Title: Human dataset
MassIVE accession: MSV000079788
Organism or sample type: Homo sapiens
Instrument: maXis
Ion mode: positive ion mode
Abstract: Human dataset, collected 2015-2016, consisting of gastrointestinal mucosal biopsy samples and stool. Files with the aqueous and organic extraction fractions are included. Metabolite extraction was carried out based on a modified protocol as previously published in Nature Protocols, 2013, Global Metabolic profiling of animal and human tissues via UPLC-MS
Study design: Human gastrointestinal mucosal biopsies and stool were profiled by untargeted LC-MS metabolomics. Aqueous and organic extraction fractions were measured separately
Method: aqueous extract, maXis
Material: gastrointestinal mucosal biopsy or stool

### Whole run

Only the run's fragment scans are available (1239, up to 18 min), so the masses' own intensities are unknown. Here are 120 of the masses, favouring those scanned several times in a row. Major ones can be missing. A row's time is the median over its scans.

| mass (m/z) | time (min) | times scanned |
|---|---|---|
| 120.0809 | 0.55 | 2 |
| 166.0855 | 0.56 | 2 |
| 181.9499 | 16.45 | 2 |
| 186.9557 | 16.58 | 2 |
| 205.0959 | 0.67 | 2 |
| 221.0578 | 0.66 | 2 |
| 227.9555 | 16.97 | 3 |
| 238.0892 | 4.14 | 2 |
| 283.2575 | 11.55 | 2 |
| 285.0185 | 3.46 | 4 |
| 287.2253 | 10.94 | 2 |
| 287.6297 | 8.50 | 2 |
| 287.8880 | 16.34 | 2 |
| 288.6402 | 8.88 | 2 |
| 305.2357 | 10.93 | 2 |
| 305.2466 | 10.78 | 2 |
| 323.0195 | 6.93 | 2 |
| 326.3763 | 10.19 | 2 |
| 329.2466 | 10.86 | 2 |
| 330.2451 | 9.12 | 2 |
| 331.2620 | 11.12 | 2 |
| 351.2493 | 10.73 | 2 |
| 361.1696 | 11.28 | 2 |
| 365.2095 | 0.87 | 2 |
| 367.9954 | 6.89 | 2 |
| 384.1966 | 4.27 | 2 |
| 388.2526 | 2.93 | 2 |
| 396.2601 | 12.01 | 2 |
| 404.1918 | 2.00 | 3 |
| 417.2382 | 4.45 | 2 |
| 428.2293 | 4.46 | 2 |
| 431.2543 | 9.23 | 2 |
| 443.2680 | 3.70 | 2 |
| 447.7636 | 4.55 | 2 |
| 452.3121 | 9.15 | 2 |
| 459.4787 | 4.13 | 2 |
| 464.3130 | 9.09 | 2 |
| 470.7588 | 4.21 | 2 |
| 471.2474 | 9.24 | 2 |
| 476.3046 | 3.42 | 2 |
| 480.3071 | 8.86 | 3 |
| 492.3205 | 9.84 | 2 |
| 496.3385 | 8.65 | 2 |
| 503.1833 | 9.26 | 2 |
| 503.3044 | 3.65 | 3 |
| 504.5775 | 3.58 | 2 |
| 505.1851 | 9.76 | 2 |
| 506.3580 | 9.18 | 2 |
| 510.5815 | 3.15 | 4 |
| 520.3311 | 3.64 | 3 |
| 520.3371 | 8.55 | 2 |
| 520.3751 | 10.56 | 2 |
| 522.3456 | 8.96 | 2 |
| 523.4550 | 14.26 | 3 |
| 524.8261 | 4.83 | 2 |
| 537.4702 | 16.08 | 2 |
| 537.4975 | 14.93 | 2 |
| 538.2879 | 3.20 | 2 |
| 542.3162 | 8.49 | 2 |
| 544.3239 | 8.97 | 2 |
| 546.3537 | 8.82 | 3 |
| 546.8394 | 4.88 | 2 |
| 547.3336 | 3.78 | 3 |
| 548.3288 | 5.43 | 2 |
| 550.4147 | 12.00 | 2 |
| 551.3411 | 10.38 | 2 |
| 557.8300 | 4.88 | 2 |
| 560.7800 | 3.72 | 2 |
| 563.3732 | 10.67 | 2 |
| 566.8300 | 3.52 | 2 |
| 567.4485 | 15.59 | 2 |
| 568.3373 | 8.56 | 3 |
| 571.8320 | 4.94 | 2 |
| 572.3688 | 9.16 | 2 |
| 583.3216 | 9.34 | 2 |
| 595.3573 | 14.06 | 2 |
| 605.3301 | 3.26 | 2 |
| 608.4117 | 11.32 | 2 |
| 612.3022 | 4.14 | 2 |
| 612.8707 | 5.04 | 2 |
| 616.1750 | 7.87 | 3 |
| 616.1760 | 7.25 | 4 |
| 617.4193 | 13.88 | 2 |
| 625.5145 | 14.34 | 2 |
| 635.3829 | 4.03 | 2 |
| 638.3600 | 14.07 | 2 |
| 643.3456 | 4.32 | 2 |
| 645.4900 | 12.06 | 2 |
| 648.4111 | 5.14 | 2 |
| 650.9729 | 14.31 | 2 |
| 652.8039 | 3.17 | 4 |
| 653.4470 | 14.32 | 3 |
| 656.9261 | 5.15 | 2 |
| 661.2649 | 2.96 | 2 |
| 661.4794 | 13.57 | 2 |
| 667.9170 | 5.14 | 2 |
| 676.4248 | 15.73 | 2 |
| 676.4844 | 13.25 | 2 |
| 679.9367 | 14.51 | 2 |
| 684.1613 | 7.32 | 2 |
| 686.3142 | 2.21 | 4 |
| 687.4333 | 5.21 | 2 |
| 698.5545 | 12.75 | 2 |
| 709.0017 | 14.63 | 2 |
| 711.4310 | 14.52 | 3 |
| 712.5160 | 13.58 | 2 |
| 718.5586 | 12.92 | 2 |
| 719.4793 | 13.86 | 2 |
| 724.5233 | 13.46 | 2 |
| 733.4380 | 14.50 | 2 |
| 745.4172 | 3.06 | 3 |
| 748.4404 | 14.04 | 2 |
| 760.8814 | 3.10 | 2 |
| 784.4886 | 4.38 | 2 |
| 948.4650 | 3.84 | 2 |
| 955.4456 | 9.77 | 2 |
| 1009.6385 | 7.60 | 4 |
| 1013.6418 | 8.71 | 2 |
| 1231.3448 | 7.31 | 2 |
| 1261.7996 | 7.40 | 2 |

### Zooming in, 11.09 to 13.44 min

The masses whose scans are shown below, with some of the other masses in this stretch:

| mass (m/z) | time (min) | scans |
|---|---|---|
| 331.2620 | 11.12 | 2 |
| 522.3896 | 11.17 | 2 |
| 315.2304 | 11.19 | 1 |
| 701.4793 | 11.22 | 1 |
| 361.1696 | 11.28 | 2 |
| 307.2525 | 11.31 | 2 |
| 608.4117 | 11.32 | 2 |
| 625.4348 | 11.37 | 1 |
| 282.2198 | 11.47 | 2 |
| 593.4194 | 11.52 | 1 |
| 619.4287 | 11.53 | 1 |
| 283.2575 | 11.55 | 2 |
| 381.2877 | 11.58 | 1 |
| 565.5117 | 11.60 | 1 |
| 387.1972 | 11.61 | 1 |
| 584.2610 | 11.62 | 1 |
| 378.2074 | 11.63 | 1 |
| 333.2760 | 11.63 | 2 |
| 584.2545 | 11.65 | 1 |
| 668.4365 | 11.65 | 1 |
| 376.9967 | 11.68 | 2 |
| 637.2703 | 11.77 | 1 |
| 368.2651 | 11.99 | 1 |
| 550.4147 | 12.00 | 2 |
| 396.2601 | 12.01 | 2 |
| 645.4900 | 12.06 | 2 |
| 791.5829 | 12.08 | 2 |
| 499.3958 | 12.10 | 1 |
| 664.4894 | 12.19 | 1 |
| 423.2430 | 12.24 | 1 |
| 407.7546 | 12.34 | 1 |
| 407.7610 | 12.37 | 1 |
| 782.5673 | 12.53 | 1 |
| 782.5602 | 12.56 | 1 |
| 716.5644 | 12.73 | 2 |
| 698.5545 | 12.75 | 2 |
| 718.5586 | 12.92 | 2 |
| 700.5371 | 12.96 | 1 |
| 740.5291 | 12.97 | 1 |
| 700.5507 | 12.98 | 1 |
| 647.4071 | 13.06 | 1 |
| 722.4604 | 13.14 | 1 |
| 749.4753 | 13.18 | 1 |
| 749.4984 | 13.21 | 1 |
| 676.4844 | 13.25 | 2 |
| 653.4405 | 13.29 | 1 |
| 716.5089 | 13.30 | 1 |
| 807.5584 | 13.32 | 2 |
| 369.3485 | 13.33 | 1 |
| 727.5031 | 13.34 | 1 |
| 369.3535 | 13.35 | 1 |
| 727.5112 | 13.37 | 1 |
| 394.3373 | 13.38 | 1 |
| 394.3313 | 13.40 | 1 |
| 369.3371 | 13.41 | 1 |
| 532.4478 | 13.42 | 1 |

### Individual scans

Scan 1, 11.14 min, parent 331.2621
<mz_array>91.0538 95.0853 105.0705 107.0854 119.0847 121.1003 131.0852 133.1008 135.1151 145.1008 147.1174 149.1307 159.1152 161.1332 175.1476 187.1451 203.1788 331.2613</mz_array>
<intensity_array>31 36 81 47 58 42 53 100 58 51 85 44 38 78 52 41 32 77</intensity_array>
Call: Composition C22H35O2+; not identified further.
Assigned peaks: 91.0538: C7H7+; 95.0853: C7H11+; 105.0705: C8H9+; 107.0854: C8H11+; 119.0847: C9H11+; 121.1003: C9H13+; 131.0852: C10H11+; 133.1008: C10H13+; 135.1151: C10H15+; 145.1008: C11H13+; 147.1174: C11H15+; 149.1307: C11H17+; 159.1152: C12H15+; 161.1332: C12H17+; 175.1476: C13H19+; 203.1788: C15H23+; 331.2613: C22H35O2+ (precursor)

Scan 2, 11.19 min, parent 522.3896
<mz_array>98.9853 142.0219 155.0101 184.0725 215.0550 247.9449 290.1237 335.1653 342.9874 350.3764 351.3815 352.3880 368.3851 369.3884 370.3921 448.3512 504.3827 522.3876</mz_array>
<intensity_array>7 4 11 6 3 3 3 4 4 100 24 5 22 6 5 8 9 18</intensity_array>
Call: Tentatively the lipid LPE O-22:1 (C27H56NO6P, [M+H]+). This scan alone may not settle the call.
Assigned peaks: 155.0101: C3H8O5P+; 184.0725: C5H15NO4P+; 350.3764: C24H48N+; 368.3851: C24H50NO+; 448.3512: C24H51NO4P+ (C3H6O2 lost); 504.3827: C27H55NO5P+ (H2O lost); 522.3876: C27H57NO6P+ (precursor)

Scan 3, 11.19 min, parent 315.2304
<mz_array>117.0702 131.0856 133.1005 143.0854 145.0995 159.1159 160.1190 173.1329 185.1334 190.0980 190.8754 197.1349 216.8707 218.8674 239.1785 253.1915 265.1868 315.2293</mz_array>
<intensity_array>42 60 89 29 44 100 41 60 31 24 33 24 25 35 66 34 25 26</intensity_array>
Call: Composition C21H31O2+; not identified further. Much of the strong signal is not assigned to this ion.

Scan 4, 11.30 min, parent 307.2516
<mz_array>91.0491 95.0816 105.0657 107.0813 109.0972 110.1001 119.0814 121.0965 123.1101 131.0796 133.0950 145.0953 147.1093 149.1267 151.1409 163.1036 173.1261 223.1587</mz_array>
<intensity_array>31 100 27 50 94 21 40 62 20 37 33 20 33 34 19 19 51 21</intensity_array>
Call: No confident match or formula.

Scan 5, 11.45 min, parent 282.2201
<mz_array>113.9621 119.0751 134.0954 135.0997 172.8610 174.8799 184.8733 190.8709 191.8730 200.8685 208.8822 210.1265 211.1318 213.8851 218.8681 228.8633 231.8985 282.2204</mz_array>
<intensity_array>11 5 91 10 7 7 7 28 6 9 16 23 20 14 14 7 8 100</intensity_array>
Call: Best ion formula, uncertain: C20H28N+.

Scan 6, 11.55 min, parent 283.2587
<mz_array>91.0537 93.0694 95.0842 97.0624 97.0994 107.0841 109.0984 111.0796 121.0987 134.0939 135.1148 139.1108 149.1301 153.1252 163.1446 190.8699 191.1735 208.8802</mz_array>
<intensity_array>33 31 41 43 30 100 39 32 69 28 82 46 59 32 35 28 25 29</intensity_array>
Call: Not annotated.

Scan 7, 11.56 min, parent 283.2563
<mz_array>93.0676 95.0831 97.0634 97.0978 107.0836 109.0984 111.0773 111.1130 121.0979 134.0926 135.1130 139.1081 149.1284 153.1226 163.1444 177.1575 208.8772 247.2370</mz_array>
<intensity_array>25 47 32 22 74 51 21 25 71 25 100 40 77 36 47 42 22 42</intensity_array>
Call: No annotation.

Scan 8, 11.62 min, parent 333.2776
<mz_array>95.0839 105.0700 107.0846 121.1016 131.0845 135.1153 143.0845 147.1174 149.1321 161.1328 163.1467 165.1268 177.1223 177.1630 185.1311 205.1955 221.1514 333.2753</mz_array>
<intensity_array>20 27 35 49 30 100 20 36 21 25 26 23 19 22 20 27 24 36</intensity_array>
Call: Likely the lipid FA 22:4 (C22H36O2, [M+H]+).
Assigned peaks: 95.0839: C7H11+; 105.0700: C8H9+; 107.0846: C8H11+; 121.1016: C9H13+; 131.0845: C10H11+; 135.1153: C10H15+; 143.0845: C11H11+; 147.1174: C11H15+; 149.1321: C11H17+; 161.1328: C12H17+; 163.1467: C12H19+; 165.1268: C11H17O+; 177.1630: C13H21+; 205.1955: C15H25+; 221.1514: C14H21O2+; 333.2753: C22H37O2+ (precursor)

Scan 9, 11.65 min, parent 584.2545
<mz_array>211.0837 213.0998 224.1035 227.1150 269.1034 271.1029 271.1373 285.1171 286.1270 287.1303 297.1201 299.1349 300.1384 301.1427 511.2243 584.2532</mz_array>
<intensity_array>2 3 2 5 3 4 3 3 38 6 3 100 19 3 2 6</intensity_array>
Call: Formula candidates: C24H42NO15+, score 0.32.

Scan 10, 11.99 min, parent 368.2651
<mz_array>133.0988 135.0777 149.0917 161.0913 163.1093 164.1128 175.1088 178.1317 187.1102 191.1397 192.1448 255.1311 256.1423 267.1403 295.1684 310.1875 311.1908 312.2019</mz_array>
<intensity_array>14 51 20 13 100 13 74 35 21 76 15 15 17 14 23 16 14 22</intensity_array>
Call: Neutral losses: C4H8 to 312.2019.

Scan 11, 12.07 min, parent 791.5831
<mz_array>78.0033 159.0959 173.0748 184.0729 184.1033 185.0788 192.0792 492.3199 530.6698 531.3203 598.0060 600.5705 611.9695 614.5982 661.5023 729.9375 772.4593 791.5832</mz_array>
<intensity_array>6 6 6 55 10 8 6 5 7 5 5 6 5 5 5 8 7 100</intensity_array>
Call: Best ion formula, uncertain: C46H81NO7P+. The selected precursor is its M+1 isotope peak.

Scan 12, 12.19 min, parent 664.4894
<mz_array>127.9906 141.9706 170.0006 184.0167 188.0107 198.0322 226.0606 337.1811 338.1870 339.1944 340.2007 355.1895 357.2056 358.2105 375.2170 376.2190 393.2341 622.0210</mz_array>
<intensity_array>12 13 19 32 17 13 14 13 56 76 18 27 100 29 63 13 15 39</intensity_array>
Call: Formula candidates: C35H71NO8P+, score 0.58. If right, neutral C35H70NO8P, [M+H]+. Assuming C35H71NO8P+: peaks explained: 226.0606 C10H13NO3P+, 188.0107 C6H7NO4P+, 184.0167 C7H7NO3P+, 170.0006 C6H5NO3P+.

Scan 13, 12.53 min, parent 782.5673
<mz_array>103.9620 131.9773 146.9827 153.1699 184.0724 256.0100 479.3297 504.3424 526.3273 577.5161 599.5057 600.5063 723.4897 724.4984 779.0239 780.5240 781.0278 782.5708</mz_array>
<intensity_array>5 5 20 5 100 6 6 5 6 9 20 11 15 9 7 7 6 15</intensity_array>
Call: Likely the lipid PC 36:4 (C44H80NO8P, [M+H]+).
Assigned peaks: 146.9827: C4H4O4P+; 184.0724: C5H15NO4P+; 479.3297: C28H48O4P+; 504.3424: C26H51NO6P+; 526.3273: C28H49NO6P+; 577.5161: C37H69O4+; 600.5063: C35H71NO4P+; 723.4897: C41H72O8P+ (C3H9N lost); 782.5708: C44H81NO8P+ (precursor)

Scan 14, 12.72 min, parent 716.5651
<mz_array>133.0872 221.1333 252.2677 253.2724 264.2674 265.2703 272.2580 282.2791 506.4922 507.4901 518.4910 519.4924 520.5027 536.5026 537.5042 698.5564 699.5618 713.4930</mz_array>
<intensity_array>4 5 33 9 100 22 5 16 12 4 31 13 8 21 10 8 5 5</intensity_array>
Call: Likely formula C40H77NO9 ([M+H]+, ion C40H78NO9+). Likely class: Sphingolipids.
Assigned peaks: 221.1333: C17H17+; 252.2677: C17H34N+; 264.2674: C18H34N+; 272.2580: C16H34NO2+; 282.2791: C18H36NO+; 506.4922: C33H64NO2+; 507.4901: C37H63+; 518.4910: C34H64NO2+; 536.5026: C34H66NO3+; 698.5564: C40H76NO8+ (H2O lost)

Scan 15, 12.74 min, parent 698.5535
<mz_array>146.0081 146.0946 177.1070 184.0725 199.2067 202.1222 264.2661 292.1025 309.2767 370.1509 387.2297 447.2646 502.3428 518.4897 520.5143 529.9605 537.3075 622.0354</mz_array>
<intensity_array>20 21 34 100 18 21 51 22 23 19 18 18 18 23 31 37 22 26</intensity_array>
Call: [M+H]+ of HexCer 18:1;O2/16:1, C40H75NO8 (rule-based lipid annotation).
Assigned peaks: 146.0081: C4H4NO5+; 199.2067: C13H27O+; 202.1222: C13H16NO+; 264.2661: C18H34N+; 292.1025: C11H18NO8+; 309.2767: C20H37O2+; 518.4897: C34H64NO2+

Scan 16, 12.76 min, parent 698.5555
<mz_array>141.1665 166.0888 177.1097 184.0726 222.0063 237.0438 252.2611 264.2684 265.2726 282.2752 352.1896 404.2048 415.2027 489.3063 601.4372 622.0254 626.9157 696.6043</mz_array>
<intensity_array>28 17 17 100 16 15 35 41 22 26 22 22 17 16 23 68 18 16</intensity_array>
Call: Lipid: HexCer 18:1;O2/16:1 (C40H75NO8, [M+H]+).
Assigned peaks: 264.2684: C18H34N+

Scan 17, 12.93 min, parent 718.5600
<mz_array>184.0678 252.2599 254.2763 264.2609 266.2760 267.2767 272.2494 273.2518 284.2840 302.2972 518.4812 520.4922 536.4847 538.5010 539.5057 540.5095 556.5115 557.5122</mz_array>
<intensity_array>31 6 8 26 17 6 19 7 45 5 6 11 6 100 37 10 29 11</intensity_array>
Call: Neutral losses: C6H10O5 to 556.5115, C6H12O6 to 538.5010.

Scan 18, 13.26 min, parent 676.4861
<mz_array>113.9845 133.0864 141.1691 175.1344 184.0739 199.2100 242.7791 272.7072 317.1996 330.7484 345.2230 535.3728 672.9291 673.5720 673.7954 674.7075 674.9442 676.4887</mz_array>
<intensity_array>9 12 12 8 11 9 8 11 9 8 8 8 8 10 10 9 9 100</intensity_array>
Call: [M+H]+ of PC 28:1, C36H70NO8P (rule-based lipid annotation).
Assigned peaks: 345.2230: C25H29O+; 535.3728: C28H56O7P+; 676.4887: C36H71NO8P+ (precursor)

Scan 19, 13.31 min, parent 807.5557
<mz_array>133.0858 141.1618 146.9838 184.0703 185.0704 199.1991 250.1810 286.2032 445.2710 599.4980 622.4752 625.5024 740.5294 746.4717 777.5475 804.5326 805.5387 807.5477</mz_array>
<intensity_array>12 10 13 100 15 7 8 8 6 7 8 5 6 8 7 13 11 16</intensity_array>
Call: Best ion formula, uncertain: C45H80N2O8P+. This scan alone may not settle the call.

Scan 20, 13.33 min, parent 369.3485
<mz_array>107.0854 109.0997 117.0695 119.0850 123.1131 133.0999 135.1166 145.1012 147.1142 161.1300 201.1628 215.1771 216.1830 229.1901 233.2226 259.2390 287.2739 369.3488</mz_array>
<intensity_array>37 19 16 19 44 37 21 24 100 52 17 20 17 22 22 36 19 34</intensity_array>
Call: Composition C27H45+; not identified further. This scan alone may not settle the call. Much of the strong signal is not assigned to this ion.

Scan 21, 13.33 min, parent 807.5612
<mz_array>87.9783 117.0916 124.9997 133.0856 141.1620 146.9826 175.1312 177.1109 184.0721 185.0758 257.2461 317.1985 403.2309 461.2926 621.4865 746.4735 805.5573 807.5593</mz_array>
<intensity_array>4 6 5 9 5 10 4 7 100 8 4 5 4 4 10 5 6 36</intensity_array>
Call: Best ion formula, uncertain: C45H80N2O8P+.
Assigned peaks: 117.0916: C6H13O2+; 124.9997: C2H6O4P+; 141.1620: C10H21+; 146.9826: C4H4O4P+; 175.1312: C9H19O3+; 184.0721: C5H15NO4P+; 257.2461: C16H33O2+; 461.2926: C26H42N2O3P+; 807.5593: C45H80N2O8P+ (precursor)

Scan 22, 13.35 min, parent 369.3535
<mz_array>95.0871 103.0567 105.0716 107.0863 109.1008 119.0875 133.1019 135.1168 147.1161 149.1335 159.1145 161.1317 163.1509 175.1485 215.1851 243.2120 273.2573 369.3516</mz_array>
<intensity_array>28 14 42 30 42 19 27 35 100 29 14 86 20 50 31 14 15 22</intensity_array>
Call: Composition C27H45+; not identified further. Likely class: Steroids and steroid derivatives.
Assigned peaks: 107.0863: C8H11+; 109.1008: C8H13+; 133.1019: C10H13+; 135.1168: C10H15+; 147.1161: C11H15+; 161.1317: C12H17+; 175.1485: C13H19+; 243.2120: C18H27+; 273.2573: C20H33+ (C7H12 lost); 369.3516: C27H45+ (precursor)

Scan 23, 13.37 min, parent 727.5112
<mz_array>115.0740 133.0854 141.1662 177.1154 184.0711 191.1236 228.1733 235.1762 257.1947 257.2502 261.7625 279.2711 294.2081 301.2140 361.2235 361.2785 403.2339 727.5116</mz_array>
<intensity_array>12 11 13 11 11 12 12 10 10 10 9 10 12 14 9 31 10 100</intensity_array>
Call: Not annotated.

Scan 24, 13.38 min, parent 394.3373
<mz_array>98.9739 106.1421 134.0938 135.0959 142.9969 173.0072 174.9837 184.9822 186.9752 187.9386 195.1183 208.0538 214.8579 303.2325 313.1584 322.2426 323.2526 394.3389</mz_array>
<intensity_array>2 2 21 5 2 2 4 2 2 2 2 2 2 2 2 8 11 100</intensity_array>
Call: Fragments with one fitting formula: 142.9969 C5H3O5+.

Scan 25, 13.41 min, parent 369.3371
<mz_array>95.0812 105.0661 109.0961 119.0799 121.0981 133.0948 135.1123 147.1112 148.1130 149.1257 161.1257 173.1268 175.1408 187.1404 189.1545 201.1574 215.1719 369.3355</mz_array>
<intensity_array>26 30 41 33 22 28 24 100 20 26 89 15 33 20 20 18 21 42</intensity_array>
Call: Fragments with one fitting formula: 147.1112 C6H15N2O2+, 119.0799 C4H11N2O2+.

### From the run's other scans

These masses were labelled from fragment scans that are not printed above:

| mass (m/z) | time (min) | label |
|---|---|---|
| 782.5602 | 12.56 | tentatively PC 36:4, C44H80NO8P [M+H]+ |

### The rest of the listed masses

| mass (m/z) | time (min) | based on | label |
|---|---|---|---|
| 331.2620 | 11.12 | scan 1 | C22H35O2+ |
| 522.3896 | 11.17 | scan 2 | tentatively LPE O-22:1, C27H56NO6P [M+H]+ |
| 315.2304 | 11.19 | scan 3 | probably C21H31O2+ (the spectrum may be mixed) |
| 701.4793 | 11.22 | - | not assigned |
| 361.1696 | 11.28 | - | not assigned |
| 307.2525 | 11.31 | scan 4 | not assigned |
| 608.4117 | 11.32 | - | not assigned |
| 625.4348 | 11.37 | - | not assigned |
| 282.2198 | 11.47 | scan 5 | tentatively C20H28N+ |
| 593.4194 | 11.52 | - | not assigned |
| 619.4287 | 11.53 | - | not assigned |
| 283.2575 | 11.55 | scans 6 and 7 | not assigned |
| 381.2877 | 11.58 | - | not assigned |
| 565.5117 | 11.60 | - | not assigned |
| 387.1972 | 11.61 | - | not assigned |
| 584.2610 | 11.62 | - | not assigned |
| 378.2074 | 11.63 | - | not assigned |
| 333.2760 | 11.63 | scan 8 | likely FA 22:4, C22H36O2 [M+H]+ |
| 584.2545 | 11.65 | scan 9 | not assigned |
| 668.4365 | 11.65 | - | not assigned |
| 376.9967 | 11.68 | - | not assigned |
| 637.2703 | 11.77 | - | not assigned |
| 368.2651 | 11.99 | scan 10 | not assigned |
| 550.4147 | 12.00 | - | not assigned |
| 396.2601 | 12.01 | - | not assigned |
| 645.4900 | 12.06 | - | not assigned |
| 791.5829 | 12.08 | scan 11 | perhaps an isotope peak of C46H81NO7P+ |
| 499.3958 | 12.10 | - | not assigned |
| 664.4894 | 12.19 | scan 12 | not assigned |
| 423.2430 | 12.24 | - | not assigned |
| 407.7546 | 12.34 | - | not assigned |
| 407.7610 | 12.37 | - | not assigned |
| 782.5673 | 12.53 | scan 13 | likely PC 36:4, C44H80NO8P [M+H]+ |
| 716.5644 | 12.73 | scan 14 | probably C40H77NO9 [M+H]+ |
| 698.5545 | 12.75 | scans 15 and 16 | HexCer 18:1;O2/16:1, C40H75NO8 [M+H]+ |
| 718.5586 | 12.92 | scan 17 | not assigned |
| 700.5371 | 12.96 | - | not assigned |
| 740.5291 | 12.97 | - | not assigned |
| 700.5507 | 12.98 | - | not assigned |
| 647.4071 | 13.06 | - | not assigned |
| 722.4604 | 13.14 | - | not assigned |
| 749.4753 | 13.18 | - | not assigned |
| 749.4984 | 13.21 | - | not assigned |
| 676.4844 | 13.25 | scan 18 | PC 28:1, C36H70NO8P [M+H]+ |
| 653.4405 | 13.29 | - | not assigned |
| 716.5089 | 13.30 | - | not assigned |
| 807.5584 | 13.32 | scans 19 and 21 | tentatively C45H80N2O8P+ |
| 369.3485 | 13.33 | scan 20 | probably C27H45+ (the spectrum may be mixed) |
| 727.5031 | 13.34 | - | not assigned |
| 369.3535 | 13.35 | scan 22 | C27H45+ |
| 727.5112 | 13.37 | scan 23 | not assigned |
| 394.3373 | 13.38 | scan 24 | not assigned |
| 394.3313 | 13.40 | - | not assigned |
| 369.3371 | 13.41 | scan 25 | not assigned |
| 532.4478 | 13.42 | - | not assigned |